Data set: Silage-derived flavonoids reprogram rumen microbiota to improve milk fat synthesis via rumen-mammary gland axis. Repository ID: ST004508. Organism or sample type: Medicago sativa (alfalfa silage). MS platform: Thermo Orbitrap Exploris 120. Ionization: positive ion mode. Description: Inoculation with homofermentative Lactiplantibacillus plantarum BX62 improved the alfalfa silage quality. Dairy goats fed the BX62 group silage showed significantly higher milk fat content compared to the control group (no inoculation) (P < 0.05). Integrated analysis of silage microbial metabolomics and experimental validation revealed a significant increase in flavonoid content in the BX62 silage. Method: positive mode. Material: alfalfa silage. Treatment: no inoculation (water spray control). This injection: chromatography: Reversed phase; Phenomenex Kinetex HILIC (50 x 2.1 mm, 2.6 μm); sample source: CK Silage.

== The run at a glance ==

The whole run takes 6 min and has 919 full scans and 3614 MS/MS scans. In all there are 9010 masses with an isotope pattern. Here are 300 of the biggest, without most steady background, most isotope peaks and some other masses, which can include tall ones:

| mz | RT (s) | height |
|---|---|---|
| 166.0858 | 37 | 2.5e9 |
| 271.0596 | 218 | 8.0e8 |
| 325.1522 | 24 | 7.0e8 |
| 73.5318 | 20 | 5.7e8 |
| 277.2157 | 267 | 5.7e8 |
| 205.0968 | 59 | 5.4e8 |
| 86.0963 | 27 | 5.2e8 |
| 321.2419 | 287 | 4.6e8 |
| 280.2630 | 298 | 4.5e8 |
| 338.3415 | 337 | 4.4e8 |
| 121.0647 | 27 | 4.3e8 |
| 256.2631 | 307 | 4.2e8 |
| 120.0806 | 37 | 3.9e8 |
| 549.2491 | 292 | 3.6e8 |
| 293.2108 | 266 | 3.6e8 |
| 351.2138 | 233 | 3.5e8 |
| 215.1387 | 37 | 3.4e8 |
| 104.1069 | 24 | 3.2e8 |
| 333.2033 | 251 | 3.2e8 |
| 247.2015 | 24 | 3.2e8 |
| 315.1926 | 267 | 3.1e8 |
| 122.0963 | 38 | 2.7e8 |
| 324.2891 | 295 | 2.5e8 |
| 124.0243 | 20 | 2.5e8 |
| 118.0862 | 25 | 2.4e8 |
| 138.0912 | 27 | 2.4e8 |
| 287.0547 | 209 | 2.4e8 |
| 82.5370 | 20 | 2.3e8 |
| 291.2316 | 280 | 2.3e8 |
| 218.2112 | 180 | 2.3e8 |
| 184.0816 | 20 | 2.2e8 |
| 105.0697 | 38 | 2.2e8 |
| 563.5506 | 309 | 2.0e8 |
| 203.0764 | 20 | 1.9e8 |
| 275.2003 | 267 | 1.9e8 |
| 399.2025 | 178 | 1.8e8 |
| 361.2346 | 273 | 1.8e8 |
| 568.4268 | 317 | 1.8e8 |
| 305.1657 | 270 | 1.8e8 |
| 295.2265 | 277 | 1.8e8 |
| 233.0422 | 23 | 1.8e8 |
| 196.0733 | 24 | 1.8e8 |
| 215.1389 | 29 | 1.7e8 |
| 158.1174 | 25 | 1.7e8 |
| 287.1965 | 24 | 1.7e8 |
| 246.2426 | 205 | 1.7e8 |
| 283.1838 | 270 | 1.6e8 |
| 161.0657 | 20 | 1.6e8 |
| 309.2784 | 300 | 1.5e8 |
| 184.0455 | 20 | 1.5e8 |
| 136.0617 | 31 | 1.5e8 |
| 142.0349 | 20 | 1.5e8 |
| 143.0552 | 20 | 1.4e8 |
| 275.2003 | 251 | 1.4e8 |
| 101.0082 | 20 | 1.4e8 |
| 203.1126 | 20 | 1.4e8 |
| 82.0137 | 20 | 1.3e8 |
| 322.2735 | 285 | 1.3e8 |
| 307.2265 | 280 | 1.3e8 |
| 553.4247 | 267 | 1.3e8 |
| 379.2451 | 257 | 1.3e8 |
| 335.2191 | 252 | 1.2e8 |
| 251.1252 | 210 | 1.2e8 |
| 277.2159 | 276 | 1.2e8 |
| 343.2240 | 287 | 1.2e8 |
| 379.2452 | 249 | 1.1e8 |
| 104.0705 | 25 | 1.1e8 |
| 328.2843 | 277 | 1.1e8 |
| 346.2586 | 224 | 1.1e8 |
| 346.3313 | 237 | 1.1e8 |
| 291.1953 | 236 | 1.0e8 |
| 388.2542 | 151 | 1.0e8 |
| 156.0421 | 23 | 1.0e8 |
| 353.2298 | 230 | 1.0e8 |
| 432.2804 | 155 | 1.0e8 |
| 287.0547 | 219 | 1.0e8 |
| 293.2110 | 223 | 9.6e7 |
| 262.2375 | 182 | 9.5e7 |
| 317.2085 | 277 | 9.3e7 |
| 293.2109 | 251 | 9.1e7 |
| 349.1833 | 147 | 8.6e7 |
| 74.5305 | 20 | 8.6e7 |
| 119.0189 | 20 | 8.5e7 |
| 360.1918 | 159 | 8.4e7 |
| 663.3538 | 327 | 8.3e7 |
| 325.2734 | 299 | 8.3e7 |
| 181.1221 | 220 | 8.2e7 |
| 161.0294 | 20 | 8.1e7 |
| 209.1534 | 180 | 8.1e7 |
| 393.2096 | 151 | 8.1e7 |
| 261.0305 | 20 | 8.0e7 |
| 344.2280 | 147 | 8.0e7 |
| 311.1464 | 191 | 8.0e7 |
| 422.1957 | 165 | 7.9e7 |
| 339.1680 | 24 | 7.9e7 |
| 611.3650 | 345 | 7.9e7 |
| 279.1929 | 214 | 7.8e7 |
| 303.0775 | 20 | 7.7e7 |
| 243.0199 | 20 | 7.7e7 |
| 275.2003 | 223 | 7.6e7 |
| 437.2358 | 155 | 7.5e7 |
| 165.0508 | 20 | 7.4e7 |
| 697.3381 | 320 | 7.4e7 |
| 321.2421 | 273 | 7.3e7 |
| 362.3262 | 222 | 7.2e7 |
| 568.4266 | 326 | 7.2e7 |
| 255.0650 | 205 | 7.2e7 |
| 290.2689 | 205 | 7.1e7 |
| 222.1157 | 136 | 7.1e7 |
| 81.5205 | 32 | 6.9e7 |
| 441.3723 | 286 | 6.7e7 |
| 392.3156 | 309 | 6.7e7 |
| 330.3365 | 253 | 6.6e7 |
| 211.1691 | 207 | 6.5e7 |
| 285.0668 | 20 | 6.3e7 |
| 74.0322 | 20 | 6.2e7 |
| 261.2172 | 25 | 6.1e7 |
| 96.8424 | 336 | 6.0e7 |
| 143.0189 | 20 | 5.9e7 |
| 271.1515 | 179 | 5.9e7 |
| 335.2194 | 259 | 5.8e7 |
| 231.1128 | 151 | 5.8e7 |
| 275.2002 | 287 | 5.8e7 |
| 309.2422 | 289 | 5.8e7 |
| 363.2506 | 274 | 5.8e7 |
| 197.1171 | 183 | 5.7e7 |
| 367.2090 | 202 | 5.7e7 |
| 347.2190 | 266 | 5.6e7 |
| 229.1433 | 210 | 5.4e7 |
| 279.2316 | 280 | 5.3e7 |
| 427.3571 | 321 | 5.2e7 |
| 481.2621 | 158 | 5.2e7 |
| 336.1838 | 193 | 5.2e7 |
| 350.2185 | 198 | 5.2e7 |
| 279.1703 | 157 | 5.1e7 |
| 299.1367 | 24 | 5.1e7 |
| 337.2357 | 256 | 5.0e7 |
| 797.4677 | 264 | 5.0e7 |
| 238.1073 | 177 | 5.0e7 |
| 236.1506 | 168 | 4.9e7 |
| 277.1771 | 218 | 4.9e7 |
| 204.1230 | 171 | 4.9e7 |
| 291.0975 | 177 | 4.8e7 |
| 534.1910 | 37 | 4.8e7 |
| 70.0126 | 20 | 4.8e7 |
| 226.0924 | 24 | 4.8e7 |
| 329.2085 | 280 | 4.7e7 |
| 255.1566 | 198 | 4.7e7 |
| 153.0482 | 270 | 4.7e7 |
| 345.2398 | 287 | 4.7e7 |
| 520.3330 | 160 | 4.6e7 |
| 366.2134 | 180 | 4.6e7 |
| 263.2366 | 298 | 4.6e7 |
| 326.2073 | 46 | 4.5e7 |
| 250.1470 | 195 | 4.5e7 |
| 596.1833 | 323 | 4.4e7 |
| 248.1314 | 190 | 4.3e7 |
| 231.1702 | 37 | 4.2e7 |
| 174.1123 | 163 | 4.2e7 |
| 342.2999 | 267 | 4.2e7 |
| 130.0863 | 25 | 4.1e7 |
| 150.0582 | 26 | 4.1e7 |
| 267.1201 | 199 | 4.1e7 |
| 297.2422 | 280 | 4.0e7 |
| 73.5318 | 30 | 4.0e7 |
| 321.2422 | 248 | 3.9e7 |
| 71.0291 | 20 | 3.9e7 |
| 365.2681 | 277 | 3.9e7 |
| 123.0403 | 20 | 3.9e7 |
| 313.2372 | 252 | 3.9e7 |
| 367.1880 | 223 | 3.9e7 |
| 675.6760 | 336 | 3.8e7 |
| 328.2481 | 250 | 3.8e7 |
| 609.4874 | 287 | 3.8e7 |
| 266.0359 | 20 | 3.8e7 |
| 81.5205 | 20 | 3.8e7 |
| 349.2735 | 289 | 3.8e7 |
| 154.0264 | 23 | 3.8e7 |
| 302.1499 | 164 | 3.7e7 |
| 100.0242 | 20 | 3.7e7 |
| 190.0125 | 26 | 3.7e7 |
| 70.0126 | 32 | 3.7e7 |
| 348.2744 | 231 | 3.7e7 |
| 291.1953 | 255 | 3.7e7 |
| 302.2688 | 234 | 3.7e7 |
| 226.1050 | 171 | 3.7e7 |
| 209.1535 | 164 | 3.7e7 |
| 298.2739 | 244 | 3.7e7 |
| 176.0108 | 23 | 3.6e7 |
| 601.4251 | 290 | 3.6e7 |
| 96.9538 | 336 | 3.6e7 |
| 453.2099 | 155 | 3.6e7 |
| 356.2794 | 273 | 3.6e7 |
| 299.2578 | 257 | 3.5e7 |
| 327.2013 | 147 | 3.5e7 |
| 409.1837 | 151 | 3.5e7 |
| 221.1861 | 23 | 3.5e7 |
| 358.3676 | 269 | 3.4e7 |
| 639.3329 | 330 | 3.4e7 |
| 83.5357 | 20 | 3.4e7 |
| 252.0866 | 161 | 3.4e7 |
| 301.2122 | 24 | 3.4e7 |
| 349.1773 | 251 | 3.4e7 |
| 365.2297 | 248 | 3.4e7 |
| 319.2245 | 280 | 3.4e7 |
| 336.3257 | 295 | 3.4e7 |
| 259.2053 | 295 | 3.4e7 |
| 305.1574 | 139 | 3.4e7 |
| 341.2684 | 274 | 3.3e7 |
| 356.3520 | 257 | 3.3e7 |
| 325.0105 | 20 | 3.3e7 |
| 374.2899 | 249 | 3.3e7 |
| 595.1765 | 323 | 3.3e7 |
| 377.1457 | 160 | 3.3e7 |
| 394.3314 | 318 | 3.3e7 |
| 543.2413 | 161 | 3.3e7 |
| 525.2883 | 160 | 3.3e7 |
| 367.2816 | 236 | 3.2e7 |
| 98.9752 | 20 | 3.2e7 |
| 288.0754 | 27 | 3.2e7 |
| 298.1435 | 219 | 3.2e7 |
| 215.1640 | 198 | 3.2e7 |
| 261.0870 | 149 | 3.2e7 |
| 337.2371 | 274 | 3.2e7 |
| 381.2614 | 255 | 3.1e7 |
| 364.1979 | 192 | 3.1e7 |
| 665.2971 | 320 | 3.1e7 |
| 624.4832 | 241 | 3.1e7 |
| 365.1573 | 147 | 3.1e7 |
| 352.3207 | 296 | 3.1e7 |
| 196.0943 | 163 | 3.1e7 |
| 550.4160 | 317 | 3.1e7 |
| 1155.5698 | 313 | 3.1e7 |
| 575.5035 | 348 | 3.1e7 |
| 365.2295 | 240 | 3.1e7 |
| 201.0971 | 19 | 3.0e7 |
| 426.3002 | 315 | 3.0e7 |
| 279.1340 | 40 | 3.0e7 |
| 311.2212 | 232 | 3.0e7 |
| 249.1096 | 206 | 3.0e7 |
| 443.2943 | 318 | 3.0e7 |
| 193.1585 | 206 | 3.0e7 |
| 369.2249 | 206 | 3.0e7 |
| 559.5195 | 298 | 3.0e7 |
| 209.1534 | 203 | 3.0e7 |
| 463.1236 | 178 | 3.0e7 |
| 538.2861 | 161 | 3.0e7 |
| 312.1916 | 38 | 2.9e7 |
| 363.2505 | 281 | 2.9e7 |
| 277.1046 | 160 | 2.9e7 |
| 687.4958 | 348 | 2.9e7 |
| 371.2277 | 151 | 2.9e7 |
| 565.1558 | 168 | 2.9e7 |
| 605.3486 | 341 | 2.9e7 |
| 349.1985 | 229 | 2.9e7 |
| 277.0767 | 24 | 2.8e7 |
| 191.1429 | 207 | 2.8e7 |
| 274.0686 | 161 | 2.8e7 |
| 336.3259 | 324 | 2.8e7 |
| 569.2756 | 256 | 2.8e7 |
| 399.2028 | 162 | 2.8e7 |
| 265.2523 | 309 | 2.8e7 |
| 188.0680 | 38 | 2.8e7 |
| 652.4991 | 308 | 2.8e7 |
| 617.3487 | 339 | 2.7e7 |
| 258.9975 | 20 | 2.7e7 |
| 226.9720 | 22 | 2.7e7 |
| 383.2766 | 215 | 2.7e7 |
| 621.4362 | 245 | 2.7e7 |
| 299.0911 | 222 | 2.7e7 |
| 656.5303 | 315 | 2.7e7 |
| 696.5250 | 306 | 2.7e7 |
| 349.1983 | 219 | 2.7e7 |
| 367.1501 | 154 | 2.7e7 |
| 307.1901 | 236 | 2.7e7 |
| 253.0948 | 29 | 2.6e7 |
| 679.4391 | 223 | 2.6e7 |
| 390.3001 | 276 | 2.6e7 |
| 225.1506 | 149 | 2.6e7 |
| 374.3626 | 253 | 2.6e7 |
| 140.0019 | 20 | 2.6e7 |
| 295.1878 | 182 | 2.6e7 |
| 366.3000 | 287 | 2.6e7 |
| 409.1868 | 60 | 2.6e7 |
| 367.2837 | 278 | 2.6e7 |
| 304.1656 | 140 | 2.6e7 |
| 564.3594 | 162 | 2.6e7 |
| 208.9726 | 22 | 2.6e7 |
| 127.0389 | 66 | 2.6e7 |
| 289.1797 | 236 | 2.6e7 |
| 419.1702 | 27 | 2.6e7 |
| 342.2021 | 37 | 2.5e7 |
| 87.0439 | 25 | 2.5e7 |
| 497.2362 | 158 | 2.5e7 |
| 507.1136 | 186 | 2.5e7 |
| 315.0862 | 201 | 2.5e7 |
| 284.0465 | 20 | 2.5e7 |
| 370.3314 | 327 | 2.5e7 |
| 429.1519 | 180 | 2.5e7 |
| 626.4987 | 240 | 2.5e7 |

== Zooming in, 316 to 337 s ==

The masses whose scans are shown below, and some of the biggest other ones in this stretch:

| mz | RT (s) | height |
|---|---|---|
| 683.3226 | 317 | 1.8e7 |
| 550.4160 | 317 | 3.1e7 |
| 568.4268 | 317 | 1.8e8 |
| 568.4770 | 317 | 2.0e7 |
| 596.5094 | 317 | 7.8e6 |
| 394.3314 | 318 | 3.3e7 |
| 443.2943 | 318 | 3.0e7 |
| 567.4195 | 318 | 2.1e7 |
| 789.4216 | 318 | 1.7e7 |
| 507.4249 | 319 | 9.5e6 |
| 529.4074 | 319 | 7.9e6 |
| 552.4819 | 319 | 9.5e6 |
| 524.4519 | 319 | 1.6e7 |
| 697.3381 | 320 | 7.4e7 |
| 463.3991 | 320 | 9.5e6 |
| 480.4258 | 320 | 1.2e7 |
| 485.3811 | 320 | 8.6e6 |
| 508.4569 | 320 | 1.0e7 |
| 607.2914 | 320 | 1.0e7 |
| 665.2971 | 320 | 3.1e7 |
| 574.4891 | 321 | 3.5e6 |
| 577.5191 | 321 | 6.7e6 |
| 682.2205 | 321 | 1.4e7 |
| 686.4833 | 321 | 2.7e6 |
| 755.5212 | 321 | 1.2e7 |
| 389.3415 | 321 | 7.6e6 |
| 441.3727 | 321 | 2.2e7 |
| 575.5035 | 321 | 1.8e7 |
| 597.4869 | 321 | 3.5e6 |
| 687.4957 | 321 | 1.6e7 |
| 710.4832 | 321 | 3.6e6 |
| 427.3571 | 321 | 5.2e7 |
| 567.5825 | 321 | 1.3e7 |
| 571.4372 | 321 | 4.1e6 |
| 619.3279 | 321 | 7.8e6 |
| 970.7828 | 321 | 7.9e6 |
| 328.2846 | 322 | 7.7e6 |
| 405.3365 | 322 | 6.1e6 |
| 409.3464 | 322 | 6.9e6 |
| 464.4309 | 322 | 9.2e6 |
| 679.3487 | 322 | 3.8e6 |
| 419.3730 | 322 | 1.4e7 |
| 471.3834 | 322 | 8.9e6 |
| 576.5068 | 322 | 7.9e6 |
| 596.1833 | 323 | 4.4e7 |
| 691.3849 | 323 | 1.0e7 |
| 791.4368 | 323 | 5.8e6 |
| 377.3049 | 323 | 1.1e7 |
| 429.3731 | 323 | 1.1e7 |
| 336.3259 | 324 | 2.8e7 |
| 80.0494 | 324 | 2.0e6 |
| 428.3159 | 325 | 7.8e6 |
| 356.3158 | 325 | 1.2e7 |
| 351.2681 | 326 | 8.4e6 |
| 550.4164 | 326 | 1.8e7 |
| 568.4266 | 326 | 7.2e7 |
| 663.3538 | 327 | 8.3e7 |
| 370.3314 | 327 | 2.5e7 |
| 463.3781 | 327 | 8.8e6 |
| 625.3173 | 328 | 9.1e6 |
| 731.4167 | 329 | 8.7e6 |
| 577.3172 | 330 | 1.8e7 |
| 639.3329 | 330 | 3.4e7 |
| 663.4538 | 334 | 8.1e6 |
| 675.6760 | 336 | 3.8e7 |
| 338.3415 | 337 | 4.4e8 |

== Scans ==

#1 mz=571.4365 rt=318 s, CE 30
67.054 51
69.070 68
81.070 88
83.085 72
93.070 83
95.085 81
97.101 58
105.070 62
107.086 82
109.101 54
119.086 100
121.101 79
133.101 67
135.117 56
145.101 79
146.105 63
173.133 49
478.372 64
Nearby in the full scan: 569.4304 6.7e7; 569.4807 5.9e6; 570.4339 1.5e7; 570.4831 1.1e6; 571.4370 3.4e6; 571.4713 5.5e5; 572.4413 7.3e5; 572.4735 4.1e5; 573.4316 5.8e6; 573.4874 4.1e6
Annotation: Level 4: C36H58O5 | [M+H]+.
Peaks: 67.054 C5H7+; 69.070 C5H9+; 81.070 C6H9+; 83.085 C6H11+; 93.070 C7H9+; 95.085 C7H11+; 97.101 C7H13+; 105.070 C8H9+; 107.086 C8H11+; 109.101 C8H13+; 119.086 C9H11+; 121.101 C9H13+; 133.101 C10H13+; 135.117 C10H15+; 145.101 C11H13+; 173.133 C13H17+

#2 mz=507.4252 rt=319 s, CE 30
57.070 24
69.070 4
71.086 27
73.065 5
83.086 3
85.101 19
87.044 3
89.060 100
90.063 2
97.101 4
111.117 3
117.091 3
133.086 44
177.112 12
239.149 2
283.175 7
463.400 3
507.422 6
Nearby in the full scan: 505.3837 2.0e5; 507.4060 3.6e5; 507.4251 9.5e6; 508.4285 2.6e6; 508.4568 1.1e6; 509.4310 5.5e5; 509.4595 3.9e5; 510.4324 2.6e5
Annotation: Ion formula C28H59O7+; adduct and structure open. Class: Organooxygen compounds.
Peaks: 57.070 C4H9+; 71.086 C5H11+; 73.065 C4H9O+; 85.101 C6H13+; 97.101 C7H13+; 283.175 C12H27O7+; 507.422 C28H59O7+ precursor

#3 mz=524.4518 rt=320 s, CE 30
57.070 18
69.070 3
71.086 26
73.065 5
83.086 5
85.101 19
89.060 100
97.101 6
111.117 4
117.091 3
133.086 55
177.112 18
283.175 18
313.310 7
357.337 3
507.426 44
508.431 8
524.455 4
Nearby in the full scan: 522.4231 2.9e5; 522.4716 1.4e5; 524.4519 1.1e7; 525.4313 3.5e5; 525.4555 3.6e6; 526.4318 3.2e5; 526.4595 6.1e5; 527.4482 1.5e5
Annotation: Comes out with scan 2, and together they fit one molecule, C28H58O7, as [M+H]+ there and [M+NH4]+ here. The ion is then C28H62NO7+.
Chance of each structure for C28H58O7 [M+NH4]+: CCCCCCCCCCCCCCCCOCCOCCOCCOCCOCCOCCO, p=0.49; none of these, p=0.51
Peaks: 57.070 C4H9+; 71.086 C5H11+; 73.065 C4H9O+; 83.086 C6H11+; 85.101 C6H13+; 97.101 C7H13+; 283.175 C12H27O7+; 507.426 C28H59O7+ (loss of NH3); 524.455 C28H62NO7+ precursor

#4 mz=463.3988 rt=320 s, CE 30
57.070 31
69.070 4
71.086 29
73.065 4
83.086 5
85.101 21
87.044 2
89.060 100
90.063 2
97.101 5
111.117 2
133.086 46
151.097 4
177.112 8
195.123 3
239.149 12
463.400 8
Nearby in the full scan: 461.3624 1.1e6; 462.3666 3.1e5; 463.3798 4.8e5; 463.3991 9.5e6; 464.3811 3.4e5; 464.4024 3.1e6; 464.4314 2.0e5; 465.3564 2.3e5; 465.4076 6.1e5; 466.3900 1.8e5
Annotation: C26H55O6+; most likely C26H54O6 as [M+H]+. No structure assigned.
Chance of each structure for C26H54O6 [M+H]+: 2-[2-[2-[2-(2-hexadecoxyethoxy)ethoxy]ethoxy]ethoxy]ethanol, CCCCCCCCCCCCCCCCOCCOCCOCCOCCOCCO, p=0.49; none of these, p=0.51
Peaks: 57.070 C4H9+; 69.070 C5H9+; 71.086 C5H11+; 73.065 C4H9O+; 83.086 C6H11+; 85.101 C6H13+; 97.101 C7H13+; 239.149 C10H23O6+; 463.400 C26H55O6+ precursor

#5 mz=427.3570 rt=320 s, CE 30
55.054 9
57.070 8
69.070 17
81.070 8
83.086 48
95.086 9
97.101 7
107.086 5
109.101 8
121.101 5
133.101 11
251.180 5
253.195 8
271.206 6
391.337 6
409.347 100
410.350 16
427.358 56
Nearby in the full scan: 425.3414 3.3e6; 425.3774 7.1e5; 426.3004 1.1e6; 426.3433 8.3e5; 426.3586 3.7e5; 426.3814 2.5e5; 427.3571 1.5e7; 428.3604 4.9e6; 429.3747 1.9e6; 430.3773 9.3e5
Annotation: C29H47O2+; most likely C29H46O2 as [M+H]+. No structure assigned.
Chance of each structure for C29H46O2 [M+H]+: 7-Oxostigmasterol, CCC(C=CC(C)C1CCC2C3C(=O)C=C4CC(O)CCC4(C)C3CCC12C)C(C)C, p=0.16; 6-Hydroxystigmasta-4,22-dien-3-one, CCC(C=CC(C)C1CCC2C3CC(O)C4=CC(=O)CCC4(C)C3CCC12C)C(C)C, p=0.13; CCC(C=CC(C)C1CCC2C3CC(=O)C4CC5OC5CC4(C)C3CCC12C)C(C)C, p=0.10; none of these, p=0.61
Peaks: 55.054 C4H7+; 57.070 C4H9+; 69.070 C5H9+; 81.070 C6H9+; 83.086 C6H11+; 95.086 C7H11+; 97.101 C7H13+; 107.086 C8H11+; 109.101 C8H13+; 121.101 C9H13+; 133.101 C10H13+; 253.195 C19H25+; 271.206 C19H27O+; 391.337 C29H43+ (loss of 2 H2O); 409.347 C29H45O+ (loss of H2O); 427.358 C29H47O2+ precursor

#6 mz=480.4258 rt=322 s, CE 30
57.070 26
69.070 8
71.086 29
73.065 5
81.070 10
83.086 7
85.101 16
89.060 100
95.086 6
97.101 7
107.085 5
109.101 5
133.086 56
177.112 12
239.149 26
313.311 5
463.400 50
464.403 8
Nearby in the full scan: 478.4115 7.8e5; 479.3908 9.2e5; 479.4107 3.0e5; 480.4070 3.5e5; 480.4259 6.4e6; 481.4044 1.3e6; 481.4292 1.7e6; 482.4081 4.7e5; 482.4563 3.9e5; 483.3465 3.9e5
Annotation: Elutes with scan 4, and the two masses fit one molecule, C26H54O6, as [M+H]+ there and [M+NH4]+ here. The ion is then C26H58NO6+.
Chance of each structure for C26H54O6 [M+NH4]+: 2-[2-[2-[2-(2-hexadecoxyethoxy)ethoxy]ethoxy]ethoxy]ethanol, CCCCCCCCCCCCCCCCOCCOCCOCCOCCOCCO, p=0.48; none of these, p=0.52
Peaks: 57.070 C4H9+; 69.070 C5H9+; 71.086 C5H11+; 73.065 C4H9O+; 81.070 C6H9+; 83.086 C6H11+; 85.101 C6H13+; 95.086 C7H11+; 97.101 C7H13+; 107.085 C8H11+; 109.101 C8H13+; 239.149 C10H23O6+; 463.400 C26H55O6+ (loss of NH3)

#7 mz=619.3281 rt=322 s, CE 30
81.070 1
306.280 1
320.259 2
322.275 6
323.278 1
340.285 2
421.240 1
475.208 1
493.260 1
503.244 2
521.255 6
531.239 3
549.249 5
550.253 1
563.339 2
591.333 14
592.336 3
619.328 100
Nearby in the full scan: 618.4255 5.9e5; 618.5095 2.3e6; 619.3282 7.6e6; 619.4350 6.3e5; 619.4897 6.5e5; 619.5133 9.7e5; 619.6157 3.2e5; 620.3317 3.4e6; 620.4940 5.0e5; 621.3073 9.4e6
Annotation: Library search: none. Formula: undetermined. Neutral losses: CO to 591.333. Small ions: 81.070 C6H9+.

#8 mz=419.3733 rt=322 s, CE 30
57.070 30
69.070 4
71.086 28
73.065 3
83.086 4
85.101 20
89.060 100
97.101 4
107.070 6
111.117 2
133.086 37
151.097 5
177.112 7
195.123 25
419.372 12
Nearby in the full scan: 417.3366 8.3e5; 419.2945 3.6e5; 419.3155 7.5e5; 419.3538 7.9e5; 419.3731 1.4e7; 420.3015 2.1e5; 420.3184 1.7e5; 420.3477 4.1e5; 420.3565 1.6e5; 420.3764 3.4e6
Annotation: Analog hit: 3,6,9,12-Tetraoxatetracosan-1-ol | CCCCCCCCCCCCOCCOCCOCCOCCO | [M+H]+ | delta +56.0626 | +C4H8. That gives C24H50O5 ([M+H]+). Suggests C4H8 more (longer chain). The formula is firmer than the structure.
Peaks: 57.070 C4H9+; 69.070 C5H9+; 71.086 C5H11+; 73.065 C4H9O+; 83.086 C6H11+; 85.101 C6H13+; 97.101 C7H13+; 107.070 C4H11O3+; 111.117 C8H15+; 151.097 C6H15O4+; 195.123 C8H19O5+; 419.372 C24H51O5+ precursor

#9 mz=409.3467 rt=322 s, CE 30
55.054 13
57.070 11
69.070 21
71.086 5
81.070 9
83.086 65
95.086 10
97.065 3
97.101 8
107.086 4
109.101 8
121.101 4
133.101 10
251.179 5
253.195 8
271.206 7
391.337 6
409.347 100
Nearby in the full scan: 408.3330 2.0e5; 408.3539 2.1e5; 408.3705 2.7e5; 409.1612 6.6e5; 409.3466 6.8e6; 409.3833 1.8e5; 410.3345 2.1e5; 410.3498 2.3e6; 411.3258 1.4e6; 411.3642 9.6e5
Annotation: Appears at about the same time as scan 5, and together they fit one molecule, C29H46O2, as [M+H]+ there and [M+H-H2O]+ here. So this ion is probably C29H45O+.
Peaks: 55.054 C4H7+; 57.070 C4H9+; 69.070 C5H9+; 71.086 C5H11+; 81.070 C6H9+; 83.086 C6H11+; 95.086 C7H11+; 97.065 C6H9O+; 97.101 C7H13+; 107.086 C8H11+; 109.101 C8H13+; 121.101 C9H13+; 133.101 C10H13+; 251.179 C19H23+; 253.195 C19H25+; 271.206 C19H27O+; 391.337 C29H43+ (loss of H2O); 409.347 C29H45O+ precursor

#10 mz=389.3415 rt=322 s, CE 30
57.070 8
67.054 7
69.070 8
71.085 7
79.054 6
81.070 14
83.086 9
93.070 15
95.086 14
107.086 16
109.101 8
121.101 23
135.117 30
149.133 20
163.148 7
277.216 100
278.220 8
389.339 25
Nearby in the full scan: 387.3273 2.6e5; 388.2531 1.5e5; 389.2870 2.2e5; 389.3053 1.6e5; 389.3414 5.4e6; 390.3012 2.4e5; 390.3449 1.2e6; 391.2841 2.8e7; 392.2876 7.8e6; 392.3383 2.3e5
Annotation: Tentative composition C26H45O2+.
Chance of each structure for C26H44O2 [M+H]+: CC(CCC(C)(C)O)C1CCC2C3CC=C4CC(O)CCC4(C)C3CCC12C, p=0.14; CC(C)(O)CCCC1CCC2C3CC=C4CC(C)(O)CCC4(C)C3CCC12C, p=0.05; CC(CCC(C)(C)O)C1CCC2C3CC=C4CC(C)(O)CCC4C3CCC12C, p=0.04; none of these, p=0.77
Peaks: 57.070 C4H9+; 67.054 C5H7+; 69.070 C5H9+; 71.085 C5H11+; 79.054 C6H7+; 81.070 C6H9+; 83.086 C6H11+; 93.070 C7H9+; 95.086 C7H11+; 107.086 C8H11+; 109.101 C8H13+; 121.101 C9H13+; 135.117 C10H15+; 149.133 C11H17+; 163.148 C12H19+; 277.216 C18H29O2+; 389.339 C26H45O2+ precursor

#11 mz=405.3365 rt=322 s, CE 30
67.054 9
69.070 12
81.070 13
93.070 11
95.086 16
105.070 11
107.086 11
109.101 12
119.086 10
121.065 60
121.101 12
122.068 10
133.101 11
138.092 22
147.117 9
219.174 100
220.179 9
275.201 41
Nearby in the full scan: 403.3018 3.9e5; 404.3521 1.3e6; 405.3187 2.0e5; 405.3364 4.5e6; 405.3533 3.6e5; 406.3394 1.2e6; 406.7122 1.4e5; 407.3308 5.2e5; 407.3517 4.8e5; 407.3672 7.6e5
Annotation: Tentative composition C26H45O3+.
Peaks: 67.054 C5H7+; 69.070 C5H9+; 81.070 C6H9+; 93.070 C7H9+; 95.086 C7H11+; 105.070 C8H9+; 107.086 C8H11+; 109.101 C8H13+; 119.086 C9H11+; 121.065 C8H9O+; 121.101 C9H13+; 133.101 C10H13+; 147.117 C11H15+; 219.174 C15H23O+; 275.201 C18H27O2+

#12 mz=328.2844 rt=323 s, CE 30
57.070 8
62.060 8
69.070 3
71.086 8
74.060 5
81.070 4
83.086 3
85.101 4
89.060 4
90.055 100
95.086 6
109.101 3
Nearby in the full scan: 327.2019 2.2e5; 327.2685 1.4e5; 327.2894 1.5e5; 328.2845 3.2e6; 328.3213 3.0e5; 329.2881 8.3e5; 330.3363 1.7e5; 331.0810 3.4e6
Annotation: [M+H]+ of Ala-C16:0 (C19H37NO3); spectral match. CCCCCCCCCCCCCCCC(=O)NC(C)C(=O)O The spectrum does not place double bonds or branches.
Peaks: 57.070 C4H9+; 69.070 C5H9+; 71.086 C5H11+; 81.070 C6H9+; 83.086 C6H11+; 85.101 C6H13+; 90.055 C3H8NO2+; 95.086 C7H11+; 109.101 C8H13+

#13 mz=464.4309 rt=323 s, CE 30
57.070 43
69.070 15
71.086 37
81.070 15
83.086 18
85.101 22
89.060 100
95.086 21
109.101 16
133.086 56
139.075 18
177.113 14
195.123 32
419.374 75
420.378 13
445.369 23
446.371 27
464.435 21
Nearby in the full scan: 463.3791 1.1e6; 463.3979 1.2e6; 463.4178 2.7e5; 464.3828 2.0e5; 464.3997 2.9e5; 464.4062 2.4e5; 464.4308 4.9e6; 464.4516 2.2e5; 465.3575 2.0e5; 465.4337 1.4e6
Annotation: C26H58NO5+; most likely C26H54O5 as [M+NH4]+. No structure assigned.
Chance of each structure for C26H54O5 [M+NH4]+: 2-[2-[2-(2-octadecoxyethoxy)ethoxy]ethoxy]ethanol, CCCCCCCCCCCCCCCCCCOCCOCCOCCOCCO, p=0.44; none of these, p=0.56
Peaks: 57.070 C4H9+; 69.070 C5H9+; 71.086 C5H11+; 81.070 C6H9+; 83.086 C6H11+; 85.101 C6H13+; 95.086 C7H11+; 109.101 C8H13+; 139.075 C8H11O2+; 195.123 C8H19O5+; 419.374 C24H51O5+ (loss of C2H7N); 464.435 C26H58NO5+ precursor

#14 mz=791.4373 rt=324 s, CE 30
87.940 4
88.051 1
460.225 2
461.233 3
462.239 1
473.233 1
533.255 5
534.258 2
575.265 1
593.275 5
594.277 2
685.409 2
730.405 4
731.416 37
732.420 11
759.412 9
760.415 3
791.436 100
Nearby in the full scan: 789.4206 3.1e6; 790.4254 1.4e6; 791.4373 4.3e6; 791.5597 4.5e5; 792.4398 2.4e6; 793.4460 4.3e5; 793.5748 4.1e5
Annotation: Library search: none. Formula: undetermined. Neutral losses: CH4O to 759.412, C2H4O2 to 731.416.

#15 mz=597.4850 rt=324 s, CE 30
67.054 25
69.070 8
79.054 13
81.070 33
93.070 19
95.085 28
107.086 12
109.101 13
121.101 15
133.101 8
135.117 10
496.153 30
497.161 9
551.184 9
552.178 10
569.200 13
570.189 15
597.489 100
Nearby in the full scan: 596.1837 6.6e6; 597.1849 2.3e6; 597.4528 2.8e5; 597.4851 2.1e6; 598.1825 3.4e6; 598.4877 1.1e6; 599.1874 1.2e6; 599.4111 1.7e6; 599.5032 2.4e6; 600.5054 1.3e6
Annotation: Tentative composition C39H65O4+. The spectrum may be mixed.
Peaks: 67.054 C5H7+; 69.070 C5H9+; 79.054 C6H7+; 81.070 C6H9+; 93.070 C7H9+; 95.085 C7H11+; 107.086 C8H11+; 109.101 C8H13+; 121.101 C9H13+; 133.101 C10H13+; 135.117 C10H15+; 597.489 C39H65O4+ precursor

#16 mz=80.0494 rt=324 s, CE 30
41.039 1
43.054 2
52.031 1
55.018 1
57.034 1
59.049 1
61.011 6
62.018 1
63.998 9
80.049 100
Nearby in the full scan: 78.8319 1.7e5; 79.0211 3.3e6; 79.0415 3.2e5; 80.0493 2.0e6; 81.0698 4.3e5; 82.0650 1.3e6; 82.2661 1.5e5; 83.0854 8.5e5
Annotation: Tentative composition C5H6N+.

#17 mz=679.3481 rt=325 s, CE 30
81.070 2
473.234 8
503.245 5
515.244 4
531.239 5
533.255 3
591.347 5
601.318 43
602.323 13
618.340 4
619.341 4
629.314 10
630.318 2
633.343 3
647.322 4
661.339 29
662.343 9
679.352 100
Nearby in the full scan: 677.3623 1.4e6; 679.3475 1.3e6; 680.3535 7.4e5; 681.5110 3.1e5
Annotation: C40H47N4O6+; most likely C40H46N4O6 as [M+H]+. No structure assigned. Class: Tetrapyrroles and derivatives.
Peaks: 81.070 C6H9+; 503.245 C32H31N4O2+; 531.239 C33H31N4O3+; 533.255 C33H33N4O3+; 591.347 C38H45N3O3+•; 601.318 C38H41N4O3+ (loss of C2H6O3); 629.314 C39H41N4O4+; 633.343 C39H45N4O4+ (loss of CH2O2); 647.322 C39H43N4O5+ (loss of CH4O); 661.339 C40H45N4O5+ (loss of H2O); 679.352 C40H47N4O6+ precursor

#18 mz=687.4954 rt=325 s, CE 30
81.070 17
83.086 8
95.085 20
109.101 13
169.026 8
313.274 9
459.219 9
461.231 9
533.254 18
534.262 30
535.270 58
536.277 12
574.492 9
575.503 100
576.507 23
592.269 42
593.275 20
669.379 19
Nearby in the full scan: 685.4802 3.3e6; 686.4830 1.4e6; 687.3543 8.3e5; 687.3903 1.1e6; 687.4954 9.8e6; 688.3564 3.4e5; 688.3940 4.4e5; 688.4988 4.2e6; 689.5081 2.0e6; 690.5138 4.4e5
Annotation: C38H72O8P+; most likely C38H71O8P as [M+H]+. No structure assigned.

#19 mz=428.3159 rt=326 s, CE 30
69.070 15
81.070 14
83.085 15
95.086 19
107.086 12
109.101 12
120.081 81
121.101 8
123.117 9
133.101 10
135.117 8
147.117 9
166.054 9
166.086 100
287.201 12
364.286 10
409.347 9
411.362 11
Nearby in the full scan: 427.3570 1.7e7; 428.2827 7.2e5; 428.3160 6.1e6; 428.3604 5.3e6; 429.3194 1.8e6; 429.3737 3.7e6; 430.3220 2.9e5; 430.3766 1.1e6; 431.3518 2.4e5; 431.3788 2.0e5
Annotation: Tentative composition C27H42NO3+. The call may need more than this one scan.
Peaks: 69.070 C5H9+; 81.070 C6H9+; 83.085 C6H11+; 95.086 C7H11+; 107.086 C8H11+; 109.101 C8H13+; 120.081 C8H10N+; 121.101 C9H13+; 123.117 C9H15+; 133.101 C10H13+; 135.117 C10H15+; 147.117 C11H15+; 166.086 C9H12NO2+; 287.201 C19H27O2+; 364.286 C22H38NO3+ (loss of C5H4)

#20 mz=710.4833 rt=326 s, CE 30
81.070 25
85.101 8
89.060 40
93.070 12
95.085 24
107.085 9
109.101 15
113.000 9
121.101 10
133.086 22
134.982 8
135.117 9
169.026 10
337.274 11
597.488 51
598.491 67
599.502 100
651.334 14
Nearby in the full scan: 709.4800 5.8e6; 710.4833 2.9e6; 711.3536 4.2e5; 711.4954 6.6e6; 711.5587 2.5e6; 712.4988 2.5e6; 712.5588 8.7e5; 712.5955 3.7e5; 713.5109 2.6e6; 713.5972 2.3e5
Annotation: Probably PA 37:5, C40H69O8P, as [M+H]+. The selected precursor is its M+1 isotope peak.

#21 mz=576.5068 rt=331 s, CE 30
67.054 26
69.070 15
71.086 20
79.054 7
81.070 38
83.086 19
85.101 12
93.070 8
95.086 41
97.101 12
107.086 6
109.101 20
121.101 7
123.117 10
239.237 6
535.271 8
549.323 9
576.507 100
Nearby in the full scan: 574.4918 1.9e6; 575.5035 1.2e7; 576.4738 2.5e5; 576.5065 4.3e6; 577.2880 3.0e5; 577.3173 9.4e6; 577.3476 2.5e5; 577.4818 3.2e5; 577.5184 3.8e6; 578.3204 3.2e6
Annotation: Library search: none. Formula: undetermined. Small ions: 123.117 C9H15+, 121.101 C9H13+, 109.101 C8H13+, 107.086 C8H11+, 97.101 C7H13+, 95.086 C7H11+, 93.070 C7H9+, 85.101 C6H13+, 83.086 C6H11+, 81.070 C6H9+, 79.054 C6H7+, 71.086 C5H11+, 69.070 C5H9+, 67.054 C5H7+.

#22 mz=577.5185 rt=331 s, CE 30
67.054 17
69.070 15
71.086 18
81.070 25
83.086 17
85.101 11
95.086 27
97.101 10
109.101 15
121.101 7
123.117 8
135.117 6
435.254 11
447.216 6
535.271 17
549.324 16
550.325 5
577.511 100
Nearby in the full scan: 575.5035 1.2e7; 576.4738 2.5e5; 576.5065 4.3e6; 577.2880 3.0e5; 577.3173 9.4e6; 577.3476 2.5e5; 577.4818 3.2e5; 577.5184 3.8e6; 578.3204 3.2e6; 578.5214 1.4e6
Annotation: Tentative composition C37H69O4+. The spectrum may be mixed.
Peaks: 67.054 C5H7+; 69.070 C5H9+; 71.086 C5H11+; 81.070 C6H9+; 83.086 C6H11+; 85.101 C6H13+; 95.086 C7H11+; 97.101 C7H13+; 109.101 C8H13+; 121.101 C9H13+; 123.117 C9H15+; 135.117 C10H15+

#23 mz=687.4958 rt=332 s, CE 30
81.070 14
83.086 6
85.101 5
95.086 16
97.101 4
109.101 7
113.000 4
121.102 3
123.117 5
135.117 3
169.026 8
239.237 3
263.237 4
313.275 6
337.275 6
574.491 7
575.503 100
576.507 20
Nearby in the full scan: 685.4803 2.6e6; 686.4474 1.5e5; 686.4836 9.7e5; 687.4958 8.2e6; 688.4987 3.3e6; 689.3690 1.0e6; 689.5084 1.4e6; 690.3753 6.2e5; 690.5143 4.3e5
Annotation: C38H72O8P+; most likely C38H71O8P as [M+H]+. No structure assigned. Class: Glycerophospholipids.
Peaks: 81.070 C6H9+; 83.086 C6H11+; 85.101 C6H13+; 95.086 C7H11+; 97.101 C7H13+; 109.101 C8H13+; 113.000 CH6O4P+; 123.117 C9H15+; 169.026 C4H10O5P+; 263.237 C18H31O+; 337.275 C21H37O3+; 575.503 C37H67O4+

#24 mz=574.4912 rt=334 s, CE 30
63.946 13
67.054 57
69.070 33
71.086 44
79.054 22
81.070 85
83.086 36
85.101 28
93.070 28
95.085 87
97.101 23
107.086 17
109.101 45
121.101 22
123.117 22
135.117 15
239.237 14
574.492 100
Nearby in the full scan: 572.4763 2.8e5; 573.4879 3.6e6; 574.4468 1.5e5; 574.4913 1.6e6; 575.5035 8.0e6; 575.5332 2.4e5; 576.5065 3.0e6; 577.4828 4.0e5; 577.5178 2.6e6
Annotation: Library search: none. Formula: undetermined. Small ions: 135.117 C10H15+, 123.117 C9H15+, 121.101 C9H13+, 109.101 C8H13+, 107.086 C8H11+, 97.101 C7H13+, 95.085 C7H11+, 93.070 C7H9+, 85.101 C6H13+, 83.086 C6H11+, 81.070 C6H9+, 79.054 C6H7+, 71.086 C5H11+, 69.070 C5H9+, 67.054 C5H7+.

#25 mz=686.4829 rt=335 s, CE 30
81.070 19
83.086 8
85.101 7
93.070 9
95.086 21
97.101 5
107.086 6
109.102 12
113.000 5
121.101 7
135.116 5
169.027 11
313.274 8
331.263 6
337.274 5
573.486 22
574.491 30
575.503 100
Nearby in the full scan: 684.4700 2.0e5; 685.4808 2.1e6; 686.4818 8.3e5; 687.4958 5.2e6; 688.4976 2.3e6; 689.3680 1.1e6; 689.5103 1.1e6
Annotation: Likely CCC=CCC=CCC=CCCCCCCCC(=O)OC(COC(=O)CCCCCCCCCCCCCCC)COP(=O)(O)OC or a close isomer (C38H69O8P, [M+H]+). The selected precursor is its M+1 isotope peak.

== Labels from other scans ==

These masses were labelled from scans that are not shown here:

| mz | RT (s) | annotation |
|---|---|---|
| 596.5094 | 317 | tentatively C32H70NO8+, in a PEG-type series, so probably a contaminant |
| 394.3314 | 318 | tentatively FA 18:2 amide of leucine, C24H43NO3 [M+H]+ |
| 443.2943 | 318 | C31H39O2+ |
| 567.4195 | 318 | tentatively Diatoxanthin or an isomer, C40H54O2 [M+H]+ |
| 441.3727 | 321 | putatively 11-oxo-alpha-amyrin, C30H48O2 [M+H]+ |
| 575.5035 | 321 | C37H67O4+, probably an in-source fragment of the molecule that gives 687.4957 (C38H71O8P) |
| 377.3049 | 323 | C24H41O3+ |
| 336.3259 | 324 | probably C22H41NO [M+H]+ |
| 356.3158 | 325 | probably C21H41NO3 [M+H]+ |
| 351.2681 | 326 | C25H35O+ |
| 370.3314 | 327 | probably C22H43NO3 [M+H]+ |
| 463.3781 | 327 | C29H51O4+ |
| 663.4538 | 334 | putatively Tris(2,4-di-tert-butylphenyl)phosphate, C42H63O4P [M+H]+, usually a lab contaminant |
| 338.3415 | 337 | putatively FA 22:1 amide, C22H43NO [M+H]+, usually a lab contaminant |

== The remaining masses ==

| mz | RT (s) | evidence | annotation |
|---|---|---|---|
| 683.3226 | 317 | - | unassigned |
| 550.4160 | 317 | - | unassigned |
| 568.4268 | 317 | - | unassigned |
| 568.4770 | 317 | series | probably an ethoxylated polymer, in a series with steps of C2H4O |
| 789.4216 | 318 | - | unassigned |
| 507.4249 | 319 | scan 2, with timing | probably [M+H]+ of the molecule that gives 524.4519 (C28H58O7), in a PEG-type series, so probably a contaminant |
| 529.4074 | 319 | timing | probably [M+Na]+ of the molecule that gives 524.4519 (C28H58O7), in a PEG-type series, so probably a contaminant |
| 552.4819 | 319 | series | probably an ethoxylated polymer, in a series with steps of C2H4O |
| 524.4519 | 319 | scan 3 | probably C28H58O7 [M+NH4]+, in a PEG-type series, so probably a contaminant |
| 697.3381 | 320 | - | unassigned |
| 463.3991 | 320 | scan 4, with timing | probably [M+H]+ of the molecule that gives 480.4258 (C26H54O6), in a PEG-type series, so probably a contaminant |
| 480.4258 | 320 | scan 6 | probably C26H54O6 [M+NH4]+, in a PEG-type series, so probably a contaminant |
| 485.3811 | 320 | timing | probably [M+Na]+ of the molecule that gives 480.4258 (C26H54O6), in a PEG-type series, so probably a contaminant |
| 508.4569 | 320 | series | probably an ethoxylated polymer, in a series with steps of C2H4O |
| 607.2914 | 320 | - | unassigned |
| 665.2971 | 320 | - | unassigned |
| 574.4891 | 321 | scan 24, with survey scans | probably an isotope peak of 573.4878 |
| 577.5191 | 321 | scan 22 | tentatively C37H69O4+ (the spectrum may be mixed) |
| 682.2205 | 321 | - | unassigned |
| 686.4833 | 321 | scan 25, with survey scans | probably an isotope peak of 685.4799 |
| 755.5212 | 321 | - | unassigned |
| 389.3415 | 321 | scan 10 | tentatively C26H45O2+ |
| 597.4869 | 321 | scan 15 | tentatively C39H65O4+ (the spectrum may be mixed) |
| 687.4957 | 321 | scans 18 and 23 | probably C38H71O8P [M+H]+ |
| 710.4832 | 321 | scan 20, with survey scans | probably an isotope peak of 709.4799 |
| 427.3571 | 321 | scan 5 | probably C29H46O2 [M+H]+ |
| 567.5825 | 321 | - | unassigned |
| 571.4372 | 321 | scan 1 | probably C36H58O5 [M+H]+ |
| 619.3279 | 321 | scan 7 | unassigned |
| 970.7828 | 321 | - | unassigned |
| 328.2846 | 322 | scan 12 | putatively Ala-C16:0 or an isomer, C19H37NO3 [M+H]+ |
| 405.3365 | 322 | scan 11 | tentatively C26H45O3+ |
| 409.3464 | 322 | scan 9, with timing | probably [M+H-H2O]+ of the molecule that gives 427.3571 (C29H46O2) |
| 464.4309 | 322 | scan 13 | probably C26H54O5 [M+NH4]+, in a PEG-type series, so probably a contaminant |
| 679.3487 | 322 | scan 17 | probably C40H46N4O6 [M+H]+ |
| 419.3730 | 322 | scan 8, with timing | C24H51O5+, probably an in-source fragment of the molecule that gives 464.4309 (C26H54O5), in a PEG-type series, so probably a contaminant |
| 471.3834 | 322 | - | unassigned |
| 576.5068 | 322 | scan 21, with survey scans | probably an isotope peak of 575.5035 |
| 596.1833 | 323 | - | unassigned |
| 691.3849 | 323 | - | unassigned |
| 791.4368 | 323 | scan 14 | unassigned |
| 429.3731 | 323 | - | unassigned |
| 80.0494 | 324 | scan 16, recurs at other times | tentatively C5H6N+ (perhaps background, or a peak's tail) |
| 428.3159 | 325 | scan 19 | tentatively C27H42NO3+ |
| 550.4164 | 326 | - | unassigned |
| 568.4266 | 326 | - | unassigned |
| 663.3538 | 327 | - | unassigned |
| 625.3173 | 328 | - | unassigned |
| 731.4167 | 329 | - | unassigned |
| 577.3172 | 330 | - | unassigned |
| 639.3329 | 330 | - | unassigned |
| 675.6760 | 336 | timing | probably [2M+H]+ of the molecule that gives 338.3415 (putatively FA 22:1 amide), usually a lab contaminant |

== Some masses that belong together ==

- At 319 s, 3 masses probably come from one molecule, C28H58O7, in a PEG-type series, so probably a contaminant: 524.4519 [M+NH4]+, 507.4249 [M+H]+ and 529.4074 [M+Na]+.
- At 320 s, 3 masses probably come from one molecule, C26H54O6, in a PEG-type series, so probably a contaminant: 480.4258 [M+NH4]+, 463.3991 [M+H]+ and 485.3811 [M+Na]+.
- At 321 s, 2 masses probably come from one molecule, C38H71O8P: 687.4957 [M+H]+ and 575.5035 fragment.
- At 321 s, 2 masses probably come from one molecule, C29H46O2: 427.3571 [M+H]+ and 409.3464 [M+H-H2O]+.
- At 322 s, 2 masses probably come from one molecule, C26H54O5, in a PEG-type series, so probably a contaminant: 464.4309 [M+NH4]+ and 419.3730 fragment.
- At 337 s, 2 masses probably come from one molecule, putatively FA 22:1 amide (C22H43NO), usually a lab contaminant: 338.3415 [M+H]+ and 675.6760 [2M+H]+.